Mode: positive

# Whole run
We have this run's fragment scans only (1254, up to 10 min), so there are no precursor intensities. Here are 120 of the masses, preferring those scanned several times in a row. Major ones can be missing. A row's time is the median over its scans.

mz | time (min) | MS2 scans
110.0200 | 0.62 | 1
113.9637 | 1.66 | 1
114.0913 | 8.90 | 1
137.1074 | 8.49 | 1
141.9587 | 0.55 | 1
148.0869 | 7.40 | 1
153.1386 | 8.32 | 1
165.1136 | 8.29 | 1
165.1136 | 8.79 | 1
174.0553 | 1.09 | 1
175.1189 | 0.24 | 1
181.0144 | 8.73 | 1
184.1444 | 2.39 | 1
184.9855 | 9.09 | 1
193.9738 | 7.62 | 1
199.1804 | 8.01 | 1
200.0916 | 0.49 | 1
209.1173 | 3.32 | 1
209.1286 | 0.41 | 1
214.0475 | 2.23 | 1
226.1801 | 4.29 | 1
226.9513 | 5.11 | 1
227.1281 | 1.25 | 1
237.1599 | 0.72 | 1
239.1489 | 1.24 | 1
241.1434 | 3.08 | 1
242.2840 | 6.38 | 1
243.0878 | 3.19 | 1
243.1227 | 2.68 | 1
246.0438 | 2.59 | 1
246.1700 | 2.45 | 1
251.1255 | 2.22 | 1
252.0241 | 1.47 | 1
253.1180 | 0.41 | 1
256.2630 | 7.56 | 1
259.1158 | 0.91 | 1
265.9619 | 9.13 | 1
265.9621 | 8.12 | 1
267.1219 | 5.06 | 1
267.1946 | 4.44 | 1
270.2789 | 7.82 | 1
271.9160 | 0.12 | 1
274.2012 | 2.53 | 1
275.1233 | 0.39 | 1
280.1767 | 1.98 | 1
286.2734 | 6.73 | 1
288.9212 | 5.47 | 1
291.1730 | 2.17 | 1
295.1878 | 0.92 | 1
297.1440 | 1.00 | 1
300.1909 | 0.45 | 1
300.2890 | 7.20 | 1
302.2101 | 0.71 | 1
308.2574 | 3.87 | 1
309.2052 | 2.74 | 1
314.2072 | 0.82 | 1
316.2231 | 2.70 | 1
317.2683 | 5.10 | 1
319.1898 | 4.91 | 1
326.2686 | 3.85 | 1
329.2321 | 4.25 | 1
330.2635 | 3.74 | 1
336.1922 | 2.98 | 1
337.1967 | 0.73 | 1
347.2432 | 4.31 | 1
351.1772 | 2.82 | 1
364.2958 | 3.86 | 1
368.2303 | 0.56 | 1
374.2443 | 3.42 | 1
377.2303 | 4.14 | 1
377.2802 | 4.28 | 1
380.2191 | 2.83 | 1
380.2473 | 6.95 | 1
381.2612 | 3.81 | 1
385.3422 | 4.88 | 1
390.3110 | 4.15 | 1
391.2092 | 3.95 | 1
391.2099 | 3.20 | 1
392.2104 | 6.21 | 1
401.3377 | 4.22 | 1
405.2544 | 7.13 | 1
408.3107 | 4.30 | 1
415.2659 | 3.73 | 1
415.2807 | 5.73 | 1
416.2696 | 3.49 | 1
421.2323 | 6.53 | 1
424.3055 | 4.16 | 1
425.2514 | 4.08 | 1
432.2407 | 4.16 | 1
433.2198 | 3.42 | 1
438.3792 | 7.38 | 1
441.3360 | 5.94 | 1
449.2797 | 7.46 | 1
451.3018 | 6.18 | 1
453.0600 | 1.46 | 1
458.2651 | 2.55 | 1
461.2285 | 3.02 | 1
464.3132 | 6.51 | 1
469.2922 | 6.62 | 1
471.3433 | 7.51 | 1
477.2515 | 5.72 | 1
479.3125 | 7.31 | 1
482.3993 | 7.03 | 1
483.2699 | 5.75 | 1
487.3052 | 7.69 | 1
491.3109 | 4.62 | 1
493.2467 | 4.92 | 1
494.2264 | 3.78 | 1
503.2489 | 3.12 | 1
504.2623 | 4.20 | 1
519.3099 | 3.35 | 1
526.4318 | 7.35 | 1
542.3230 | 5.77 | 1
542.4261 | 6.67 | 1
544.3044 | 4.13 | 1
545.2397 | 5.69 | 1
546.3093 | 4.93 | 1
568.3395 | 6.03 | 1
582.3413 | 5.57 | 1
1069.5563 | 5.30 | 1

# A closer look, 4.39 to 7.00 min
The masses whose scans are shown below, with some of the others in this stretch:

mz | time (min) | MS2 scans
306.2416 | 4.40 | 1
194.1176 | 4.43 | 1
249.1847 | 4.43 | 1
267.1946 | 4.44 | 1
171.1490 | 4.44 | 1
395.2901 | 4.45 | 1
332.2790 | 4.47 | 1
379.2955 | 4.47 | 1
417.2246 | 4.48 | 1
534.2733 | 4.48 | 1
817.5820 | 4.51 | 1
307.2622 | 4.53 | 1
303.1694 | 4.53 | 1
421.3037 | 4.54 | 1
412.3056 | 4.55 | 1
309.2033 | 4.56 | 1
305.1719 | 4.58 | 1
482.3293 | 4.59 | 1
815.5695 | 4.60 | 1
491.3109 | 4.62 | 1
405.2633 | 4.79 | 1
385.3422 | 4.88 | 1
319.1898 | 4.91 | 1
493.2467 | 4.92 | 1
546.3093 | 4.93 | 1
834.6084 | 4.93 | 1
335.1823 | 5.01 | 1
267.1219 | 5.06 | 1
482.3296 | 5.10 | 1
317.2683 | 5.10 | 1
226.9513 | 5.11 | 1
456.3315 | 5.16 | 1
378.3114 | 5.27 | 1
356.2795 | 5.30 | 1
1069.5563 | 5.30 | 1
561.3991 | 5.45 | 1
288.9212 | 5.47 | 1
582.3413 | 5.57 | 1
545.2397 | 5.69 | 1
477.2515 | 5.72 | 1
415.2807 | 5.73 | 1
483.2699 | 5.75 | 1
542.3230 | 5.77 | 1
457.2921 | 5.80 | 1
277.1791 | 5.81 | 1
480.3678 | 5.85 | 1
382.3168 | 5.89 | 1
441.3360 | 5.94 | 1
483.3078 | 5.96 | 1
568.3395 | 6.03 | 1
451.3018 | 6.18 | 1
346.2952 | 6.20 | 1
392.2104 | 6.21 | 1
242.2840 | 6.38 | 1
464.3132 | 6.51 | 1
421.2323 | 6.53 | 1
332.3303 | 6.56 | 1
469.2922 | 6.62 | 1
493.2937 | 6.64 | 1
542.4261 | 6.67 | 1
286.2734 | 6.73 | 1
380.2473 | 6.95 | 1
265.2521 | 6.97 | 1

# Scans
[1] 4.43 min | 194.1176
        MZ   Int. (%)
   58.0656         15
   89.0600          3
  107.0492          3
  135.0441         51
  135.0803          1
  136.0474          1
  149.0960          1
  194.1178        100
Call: Tentatively (4-carboxyphenyl)methyl-trimethylazanium, C[N+](C)(C)Cc1ccc(C(=O)O)cc1 (C11H16NO2, [M]+).
Structure candidates for C11H16NO2 [M]+, most likely first: 58% (4-carboxyphenyl)methyl-trimethylazanium, C[N+](C)(C)Cc1ccc(C(=O)O)cc1; 6% (3-carboxyphenyl)methyl-trimethylazanium, C[N+](C)(C)Cc1cccc(C(=O)O)c1; 36% something else
Assigned peaks: 194.1178 precursor; 135.0441 C8H7O2+ (loss of C3H9N); 107.0492 C7H7O+ (loss of C4H9NO); 58.0656 C3H8N+ (loss of C8H8O2)

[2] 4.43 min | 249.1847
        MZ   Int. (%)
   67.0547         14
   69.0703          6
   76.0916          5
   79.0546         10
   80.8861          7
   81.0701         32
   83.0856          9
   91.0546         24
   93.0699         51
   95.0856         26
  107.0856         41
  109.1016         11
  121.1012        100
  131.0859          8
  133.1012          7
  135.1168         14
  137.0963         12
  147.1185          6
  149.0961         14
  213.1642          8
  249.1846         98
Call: The ion is C16H25O2+.
Assigned peaks: 249.1846 precursor; 213.1642 C16H21+ (loss of 2 H2O); 149.0961 C10H13O+ (loss of C6H12O); 137.0963 C9H13O+ (loss of C7H12O); 135.1168 C10H15+ (loss of C6H10O2); 133.1012 C10H13+ (loss of C6H12O2); 131.0859 C10H11+ (loss of C6H14O2); 121.1012 C9H13+ (loss of C7H12O2); 109.1016 C8H13+ (loss of C8H12O2); 107.0856 C8H11+ (loss of C8H14O2); 95.0856 C7H11+ (loss of C9H14O2); 93.0699 C7H9+ (loss of C9H16O2); 91.0546 C7H7+ (loss of C9H18O2); 83.0856 C6H11+ (loss of C10H14O2); 81.0701 C6H9+ (loss of C10H16O2); 79.0546 C6H7+ (loss of C10H18O2); 69.0703 C5H9+ (loss of C11H16O2); 67.0547 C5H7+ (loss of C11H18O2)

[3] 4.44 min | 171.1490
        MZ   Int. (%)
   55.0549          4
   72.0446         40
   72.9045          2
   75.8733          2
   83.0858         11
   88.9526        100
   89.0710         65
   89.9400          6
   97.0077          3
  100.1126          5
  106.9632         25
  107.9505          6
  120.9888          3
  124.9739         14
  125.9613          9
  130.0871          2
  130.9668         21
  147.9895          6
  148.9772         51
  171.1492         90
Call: Likely formula C9H18N2O ([M+H]+, ion C9H19N2O+). Some main peaks are unassigned, so the spectrum may be mixed.

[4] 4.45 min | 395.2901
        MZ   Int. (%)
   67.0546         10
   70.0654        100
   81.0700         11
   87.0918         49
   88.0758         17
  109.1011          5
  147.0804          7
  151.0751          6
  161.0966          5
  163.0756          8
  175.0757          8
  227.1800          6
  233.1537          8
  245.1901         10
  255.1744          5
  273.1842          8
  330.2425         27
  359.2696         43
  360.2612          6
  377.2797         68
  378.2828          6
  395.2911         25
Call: Likely formula C22H38N2O4 ([M+H]+, ion C22H39N2O4+).
Assigned peaks: 395.2911 precursor; 377.2797 C22H37N2O3+ (loss of H2O); 359.2696 C22H35N2O2+ (loss of 2 H2O); 330.2425 C21H32NO2+; 245.1901 C17H25O+ (loss of C5H14N2O3); 233.1537 C15H21O2+ (loss of C7H18N2O2); 175.0757 C11H11O2+; 163.0756 C10H11O2+; 161.0966 C11H13O+; 151.0751 C9H11O2+; 147.0804 C10H11O+; 109.1011 C8H13+; 88.0758 C4H10NO+; 87.0918 C4H11N2+; 81.0700 C6H9+; 70.0654 C4H8N+; 67.0546 C5H7+

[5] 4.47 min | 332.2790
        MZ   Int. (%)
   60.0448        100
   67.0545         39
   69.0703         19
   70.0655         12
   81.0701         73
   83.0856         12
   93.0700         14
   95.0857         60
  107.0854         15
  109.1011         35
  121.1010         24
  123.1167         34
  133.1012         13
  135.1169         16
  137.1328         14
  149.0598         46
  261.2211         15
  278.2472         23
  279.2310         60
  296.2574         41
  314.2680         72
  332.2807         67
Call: Likely formula C18H37NO4 ([M+H]+, ion C18H38NO4+).
Structure candidates for C18H37NO4 [M+H]+, most likely first: 13% OCC(O)CCCCCCCCCCC1CCC(O)C(CO)N1; 87% something else
Assigned peaks: 332.2807 precursor; 314.2680 C18H36NO3+ (loss of H2O); 296.2574 C18H34NO2+ (loss of 2 H2O); 279.2310 C18H31O2+ (loss of 2 H2O + NH3); 278.2472 C18H32NO+ (loss of 3 H2O); 261.2211 C18H29O+; 137.1328 C10H17+; 135.1169 C10H15+; 133.1012 C10H13+; 123.1167 C9H15+; 121.1010 C9H13+; 109.1011 C8H13+; 107.0854 C8H11+; 95.0857 C7H11+; 93.0700 C7H9+; 83.0856 C6H11+; 81.0701 C6H9+; 70.0655 C4H8N+; 69.0703 C5H9+; 67.0545 C5H7+; 60.0448 C2H6NO+

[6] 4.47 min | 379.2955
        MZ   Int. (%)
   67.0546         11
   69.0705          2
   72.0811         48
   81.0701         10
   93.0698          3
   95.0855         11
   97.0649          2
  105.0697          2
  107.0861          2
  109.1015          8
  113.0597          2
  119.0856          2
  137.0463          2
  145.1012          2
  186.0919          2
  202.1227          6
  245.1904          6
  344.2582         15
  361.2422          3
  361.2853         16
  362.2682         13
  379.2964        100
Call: Likely formula C22H38N2O3 ([M+H]+, ion C22H39N2O3+).
Assigned peaks: 379.2964 precursor; 362.2682 C22H36NO3+ (loss of NH3); 361.2853 C22H37N2O2+ (loss of H2O); 344.2582 C22H34NO2+ (loss of H2O + NH3); 245.1904 C17H25O+ (loss of C5H14N2O2); 202.1227 C13H16NO+; 186.0919 C12H12NO+; 145.1012 C11H13+; 119.0856 C9H11+; 113.0597 C6H9O2+; 109.1015 C8H13+; 107.0861 C8H11+; 105.0697 C8H9+; 97.0649 C6H9O+; 95.0855 C7H11+; 93.0698 C7H9+; 81.0701 C6H9+; 72.0811 C4H10N+; 69.0705 C5H9+; 67.0546 C5H7+

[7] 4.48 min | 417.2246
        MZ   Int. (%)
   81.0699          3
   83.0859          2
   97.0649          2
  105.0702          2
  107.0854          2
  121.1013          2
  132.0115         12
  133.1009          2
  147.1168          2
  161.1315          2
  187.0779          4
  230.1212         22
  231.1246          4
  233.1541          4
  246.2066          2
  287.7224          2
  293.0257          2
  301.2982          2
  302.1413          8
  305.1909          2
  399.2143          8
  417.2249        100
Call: The ion is C22H34NaO6+. A better scan would help confirm this.

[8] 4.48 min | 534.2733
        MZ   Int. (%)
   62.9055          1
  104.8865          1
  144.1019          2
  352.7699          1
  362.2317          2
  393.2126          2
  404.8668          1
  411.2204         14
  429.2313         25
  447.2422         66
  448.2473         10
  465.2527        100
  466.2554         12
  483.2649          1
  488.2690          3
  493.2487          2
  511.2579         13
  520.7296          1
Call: Formula candidates: C25H44NO9S+ 0.41. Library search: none.

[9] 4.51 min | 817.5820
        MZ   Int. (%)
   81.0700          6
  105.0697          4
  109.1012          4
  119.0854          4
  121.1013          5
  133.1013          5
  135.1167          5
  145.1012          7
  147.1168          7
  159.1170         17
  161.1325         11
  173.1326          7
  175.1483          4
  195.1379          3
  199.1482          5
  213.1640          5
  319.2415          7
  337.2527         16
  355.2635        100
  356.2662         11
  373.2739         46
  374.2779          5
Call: The ion is C48H81O10+.
Assigned peaks: 373.2739 C24H37O3+; 355.2635 C24H35O2+; 337.2527 C24H33O+; 319.2415 C24H31+; 213.1640 C16H21+; 199.1482 C15H19+; 173.1326 C13H17+; 161.1325 C12H17+; 159.1170 C12H15+; 147.1168 C11H15+; 145.1012 C11H13+; 135.1167 C10H15+; 133.1013 C10H13+; 121.1013 C9H13+; 81.0700 C6H9+

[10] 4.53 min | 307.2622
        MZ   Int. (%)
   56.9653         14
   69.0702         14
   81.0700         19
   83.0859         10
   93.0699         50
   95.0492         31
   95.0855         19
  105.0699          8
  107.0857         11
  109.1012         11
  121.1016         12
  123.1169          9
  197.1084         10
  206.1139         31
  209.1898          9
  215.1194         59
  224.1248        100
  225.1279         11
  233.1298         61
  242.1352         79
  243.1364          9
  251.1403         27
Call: Tentative composition C20H35O2+. Some main peaks are unassigned, so the spectrum may be mixed.

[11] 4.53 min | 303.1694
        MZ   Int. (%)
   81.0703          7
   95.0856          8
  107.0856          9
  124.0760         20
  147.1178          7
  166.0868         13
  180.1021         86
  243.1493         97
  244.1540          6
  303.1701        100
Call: Likely formula C17H22N2O3 ([M+H]+, ion C17H23N2O3+).
Structure candidates for C17H22N2O3 [M+H]+, most likely first: 17% CCC1=C(C)C(=O)NC1=Cc1[nH]c(C)c(CCC(=O)O)c1C; 4% CCC1=C(C)C(=O)NC1=Cc1[nH]c(C)c(CC(=O)OC)c1C; 4% C=CC1=C(C)C(Cc2[nH]cc(CCC(=O)OC)c2C)NC1=O; 75% something else
Assigned peaks: 303.1701 precursor; 243.1493 C15H19N2O+ (loss of C2H4O2); 180.1021 C10H14NO2+ (loss of C7H9NO); 166.0868 C9H12NO2+ (loss of C8H11NO); 147.1178 C11H15+ (loss of C6H8N2O3); 124.0760 C7H10NO+ (loss of C10H13NO2); 107.0856 C8H11+ (loss of C9H12N2O3); 95.0856 C7H11+; 81.0703 C6H9+

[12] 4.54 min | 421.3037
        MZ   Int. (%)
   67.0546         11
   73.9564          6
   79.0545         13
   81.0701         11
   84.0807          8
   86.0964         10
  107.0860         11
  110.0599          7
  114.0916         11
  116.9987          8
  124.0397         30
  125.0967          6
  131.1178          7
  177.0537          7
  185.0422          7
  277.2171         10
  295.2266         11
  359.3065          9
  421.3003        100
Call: Low-mass fragments fit 125.0967 C8H13O+, 124.0397 C6H6NO2+, 114.0916 C6H12NO+, 107.0860 C8H11+, 86.0964 C5H12N+, 84.0807 C5H10N+, 81.0701 C6H9+, 79.0545 C6H7+, 67.0546 C5H7+. Often a marker: 86.0964 (leucine or isoleucine immonium), 84.0807 (lysine or pipecolate immonium); isomers are possible. No confident formula. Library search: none.

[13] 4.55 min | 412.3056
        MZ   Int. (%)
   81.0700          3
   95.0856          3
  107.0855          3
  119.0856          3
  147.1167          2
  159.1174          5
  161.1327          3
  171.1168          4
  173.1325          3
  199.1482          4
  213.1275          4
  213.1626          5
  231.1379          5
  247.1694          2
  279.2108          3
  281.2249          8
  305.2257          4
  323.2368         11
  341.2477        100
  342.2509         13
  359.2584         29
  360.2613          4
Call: Tentatively Norcholic acid, CC(CC(=O)O)C1CCC2C3C(O)CC4CC(O)CCC4(C)C3CC(O)C12C (C23H38O5, [M+NH4]+). Likely class: Steroids and steroid derivatives.
Structure candidates for C23H38O5 [M+NH4]+, most likely first: 53% Norcholic acid, CC(CC(=O)O)C1CCC2C3C(O)CC4CC(O)CCC4(C)C3CC(O)C12C; 8% CC(CCC(=O)O)C1CCC2C1C(O)CC1C2C(O)CC2CC(O)CCC21C; 5% CC(CCC(=O)O)C1CCC2C3C(O)CC4CC(O)CCC4C3CC(O)C12C; 4% Noravicholic acid, CC(CC(=O)O)C1C(O)CC2C3C(O)CC4CC(O)CCC4(C)C3CCC21C; 4% CC(CCC(=O)O)C1C(O)CC2C1CCC1C2C(O)CC2CC(O)CCC21C; 26% something else
Assigned peaks: 359.2584 C23H35O3+ (loss of 2 H2O + NH3); 341.2477 C23H33O2+; 323.2368 C23H31O+; 213.1275 C15H17O+; 199.1482 C15H19+; 171.1168 C13H15+; 159.1174 C12H15+

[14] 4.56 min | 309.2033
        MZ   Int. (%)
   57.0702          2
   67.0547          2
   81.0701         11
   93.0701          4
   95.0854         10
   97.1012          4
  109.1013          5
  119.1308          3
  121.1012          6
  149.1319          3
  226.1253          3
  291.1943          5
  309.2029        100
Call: Likely formula C16H30O4 ([M+Na]+, ion C16H30NaO4+).
Assigned peaks: 309.2029 precursor; 291.1943 C16H28NaO3+ (loss of H2O); 149.1319 C11H17+; 121.1012 C9H13+; 109.1013 C8H13+; 97.1012 C7H13+; 95.0854 C7H11+; 93.0701 C7H9+; 81.0701 C6H9+; 67.0547 C5H7+; 57.0702 C4H9+

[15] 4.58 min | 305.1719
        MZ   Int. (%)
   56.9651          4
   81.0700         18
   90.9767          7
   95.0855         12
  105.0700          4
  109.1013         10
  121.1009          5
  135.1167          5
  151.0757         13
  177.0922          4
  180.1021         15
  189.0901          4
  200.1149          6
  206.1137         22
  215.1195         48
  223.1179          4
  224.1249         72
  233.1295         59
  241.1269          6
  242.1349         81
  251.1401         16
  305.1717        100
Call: Tentative composition C16H26NaO4+. This ion alone may not settle the call. Some main peaks are unassigned, so the spectrum may be mixed.

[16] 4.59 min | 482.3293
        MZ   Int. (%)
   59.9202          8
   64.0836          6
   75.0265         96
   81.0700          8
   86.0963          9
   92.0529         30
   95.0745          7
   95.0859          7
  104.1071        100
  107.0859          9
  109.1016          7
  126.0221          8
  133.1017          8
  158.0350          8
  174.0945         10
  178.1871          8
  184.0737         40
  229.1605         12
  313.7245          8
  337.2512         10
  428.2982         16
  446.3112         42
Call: Precursor loses 3 H2O to 428.2982. Formula candidates: C27H48NO4S+ 0.86. The first would be C27H47NO4S as [M+H]+. Assuming C27H48NO4S+: assigned product ions: 446.3112 C27H44NO2S+, 428.2982 C27H42NOS+, 337.2512 C24H33O+, 174.0945 C8H16NOS+, 133.1017 C10H13+, 126.0221 C2H8NO3S+, 109.1016 C8H13+, 107.0859 C8H11+, 104.1071 C5H14NO+, 95.0859 C7H11+, 92.0529 C3H10NS+, 86.0963 C5H12N+, 81.0700 C6H9+, 75.0265 C3H7S+. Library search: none.

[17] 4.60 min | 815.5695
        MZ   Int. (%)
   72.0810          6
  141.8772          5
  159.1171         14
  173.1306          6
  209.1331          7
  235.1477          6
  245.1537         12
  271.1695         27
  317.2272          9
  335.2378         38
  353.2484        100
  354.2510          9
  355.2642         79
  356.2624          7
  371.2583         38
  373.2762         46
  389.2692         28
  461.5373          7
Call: Low-mass fragments fit 159.1171 C12H15+, 72.0810 C4H10N+. No confident formula. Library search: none.

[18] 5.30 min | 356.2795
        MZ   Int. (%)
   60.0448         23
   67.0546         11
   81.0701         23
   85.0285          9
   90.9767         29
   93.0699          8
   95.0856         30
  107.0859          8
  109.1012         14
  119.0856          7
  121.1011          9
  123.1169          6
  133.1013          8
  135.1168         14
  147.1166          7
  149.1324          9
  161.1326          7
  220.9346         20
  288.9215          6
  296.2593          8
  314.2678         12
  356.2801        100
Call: Likely formula C20H37NO4 ([M+H]+, ion C20H38NO4+).
Assigned peaks: 356.2801 precursor; 314.2678 C18H36NO3+ (loss of C2H2O); 296.2593 C18H34NO2+ (loss of C2H4O2); 161.1326 C12H17+; 149.1324 C11H17+; 147.1166 C11H15+; 135.1168 C10H15+; 133.1013 C10H13+; 123.1169 C9H15+; 121.1011 C9H13+; 119.0856 C9H11+; 109.1012 C8H13+; 107.0859 C8H11+; 95.0856 C7H11+; 93.0699 C7H9+; 85.0285 C4H5O2+; 81.0701 C6H9+; 67.0546 C5H7+; 60.0448 C2H6NO+

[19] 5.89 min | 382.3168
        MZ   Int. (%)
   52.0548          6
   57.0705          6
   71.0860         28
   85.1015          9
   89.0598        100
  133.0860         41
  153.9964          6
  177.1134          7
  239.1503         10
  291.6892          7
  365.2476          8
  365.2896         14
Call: [M+NH4]+ of C19H40O6; a weak lead is 3,6,9,12,15-Pentaoxatetracosan-1-ol, CCCCCCCCCOCCOCCOCCOCCOCCO or something close to it.
Structure candidates for C19H40O6 [M+NH4]+, most likely first: 37% 3,6,9,12,15-Pentaoxatetracosan-1-ol, CCCCCCCCCOCCOCCOCCOCCOCCO; 7% CCC(C)CCCCCOCCOCCOCCOCCOCCO; 7% CCCCCCC(C)COCCOCCOCCOCCOCCO; 5% CCCC(C)CCCCOCCOCCOCCOCCOCCO; 5% CCCCCC(C)CCOCCOCCOCCOCCOCCO; 39% something else
Assigned peaks: 365.2896 C19H41O6+ (loss of NH3); 133.0860 C6H13O3+; 89.0598 C4H9O2+; 85.1015 C6H13+; 71.0860 C5H11+; 57.0705 C4H9+

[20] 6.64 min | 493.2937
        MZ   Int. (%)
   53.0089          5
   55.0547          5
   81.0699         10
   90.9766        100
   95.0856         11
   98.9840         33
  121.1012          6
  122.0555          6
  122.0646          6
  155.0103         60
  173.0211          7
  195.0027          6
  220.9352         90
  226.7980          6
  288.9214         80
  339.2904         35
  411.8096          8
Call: Low-mass fragments fit 121.1012 C9H13+, 95.0856 C7H11+, 81.0699 C6H9+, 55.0547 C4H7+. No confident formula. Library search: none.

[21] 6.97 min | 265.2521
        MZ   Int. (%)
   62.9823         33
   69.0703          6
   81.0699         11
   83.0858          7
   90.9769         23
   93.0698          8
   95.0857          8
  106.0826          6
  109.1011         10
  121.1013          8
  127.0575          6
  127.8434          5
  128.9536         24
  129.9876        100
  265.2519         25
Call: The ion is C18H33O+. A better scan would help confirm this. Some main peaks are unassigned, so the spectrum may be mixed.

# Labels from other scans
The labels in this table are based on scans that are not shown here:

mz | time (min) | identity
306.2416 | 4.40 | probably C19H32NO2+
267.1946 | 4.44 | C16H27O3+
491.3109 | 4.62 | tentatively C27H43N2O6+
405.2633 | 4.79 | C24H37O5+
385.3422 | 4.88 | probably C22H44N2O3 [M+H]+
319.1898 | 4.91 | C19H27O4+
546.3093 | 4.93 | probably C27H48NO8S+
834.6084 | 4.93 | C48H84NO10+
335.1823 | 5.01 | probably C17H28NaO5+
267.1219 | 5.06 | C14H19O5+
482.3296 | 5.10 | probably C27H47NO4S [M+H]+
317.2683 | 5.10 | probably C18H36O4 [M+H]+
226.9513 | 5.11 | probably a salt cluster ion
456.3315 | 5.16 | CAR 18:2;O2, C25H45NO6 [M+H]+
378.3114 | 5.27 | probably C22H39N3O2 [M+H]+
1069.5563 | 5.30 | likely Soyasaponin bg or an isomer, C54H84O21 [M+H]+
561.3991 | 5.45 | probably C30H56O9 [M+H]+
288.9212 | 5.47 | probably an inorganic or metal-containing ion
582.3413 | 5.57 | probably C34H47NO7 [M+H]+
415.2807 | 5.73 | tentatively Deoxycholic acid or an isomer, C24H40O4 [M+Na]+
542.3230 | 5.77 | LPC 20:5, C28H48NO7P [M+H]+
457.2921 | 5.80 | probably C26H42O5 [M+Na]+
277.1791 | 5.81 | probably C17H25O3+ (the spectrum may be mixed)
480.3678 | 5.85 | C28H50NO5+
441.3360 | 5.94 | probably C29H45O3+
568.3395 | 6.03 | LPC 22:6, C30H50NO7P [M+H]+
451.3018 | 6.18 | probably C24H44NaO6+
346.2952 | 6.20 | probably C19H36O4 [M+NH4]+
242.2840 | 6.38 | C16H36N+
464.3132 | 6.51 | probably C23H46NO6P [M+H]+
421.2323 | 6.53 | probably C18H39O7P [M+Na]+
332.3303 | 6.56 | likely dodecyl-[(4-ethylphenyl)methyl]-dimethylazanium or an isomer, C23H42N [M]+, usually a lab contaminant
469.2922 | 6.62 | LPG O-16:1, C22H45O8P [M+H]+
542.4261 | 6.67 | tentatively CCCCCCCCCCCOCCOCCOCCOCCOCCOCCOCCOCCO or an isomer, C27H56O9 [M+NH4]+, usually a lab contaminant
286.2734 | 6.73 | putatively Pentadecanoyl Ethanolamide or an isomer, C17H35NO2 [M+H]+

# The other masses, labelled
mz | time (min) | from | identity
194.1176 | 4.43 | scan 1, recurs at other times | tentatively (4-carboxyphenyl)methyl-trimethylazanium, C11H16NO2 [M]+, usually a lab contaminant (perhaps background, or a peak's tail)
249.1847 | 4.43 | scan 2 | C16H25O2+
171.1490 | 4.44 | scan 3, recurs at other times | probably C9H18N2O [M+H]+ (the spectrum may be mixed) (perhaps background, or a peak's tail)
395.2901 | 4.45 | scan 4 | probably C22H38N2O4 [M+H]+
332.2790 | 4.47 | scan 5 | probably C18H37NO4 [M+H]+
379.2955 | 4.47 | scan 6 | probably C22H38N2O3 [M+H]+
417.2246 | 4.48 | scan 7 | probably C22H34NaO6+
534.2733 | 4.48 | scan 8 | unassigned
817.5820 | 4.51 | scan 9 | C48H81O10+
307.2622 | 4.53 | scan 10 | tentatively C20H35O2+ (the spectrum may be mixed)
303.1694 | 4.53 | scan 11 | probably C17H22N2O3 [M+H]+
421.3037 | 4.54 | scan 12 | unassigned
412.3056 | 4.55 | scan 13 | tentatively Norcholic acid, C23H38O5 [M+NH4]+
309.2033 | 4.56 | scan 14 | probably C16H30O4 [M+Na]+
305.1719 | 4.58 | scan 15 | tentatively C16H26NaO4+ (the spectrum may be mixed)
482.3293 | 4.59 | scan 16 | unassigned
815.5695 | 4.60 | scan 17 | unassigned
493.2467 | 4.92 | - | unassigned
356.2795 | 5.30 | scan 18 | probably C20H37NO4 [M+H]+
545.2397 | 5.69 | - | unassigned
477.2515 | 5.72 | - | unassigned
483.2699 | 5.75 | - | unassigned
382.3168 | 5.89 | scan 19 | tentatively 3,6,9,12,15-Pentaoxatetracosan-1-ol or an isomer, C19H40O6 [M+NH4]+, usually a lab contaminant
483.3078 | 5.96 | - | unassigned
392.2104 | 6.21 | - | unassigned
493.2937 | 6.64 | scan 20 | unassigned
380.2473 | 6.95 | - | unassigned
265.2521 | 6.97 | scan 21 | probably C18H33O+ (the spectrum may be mixed)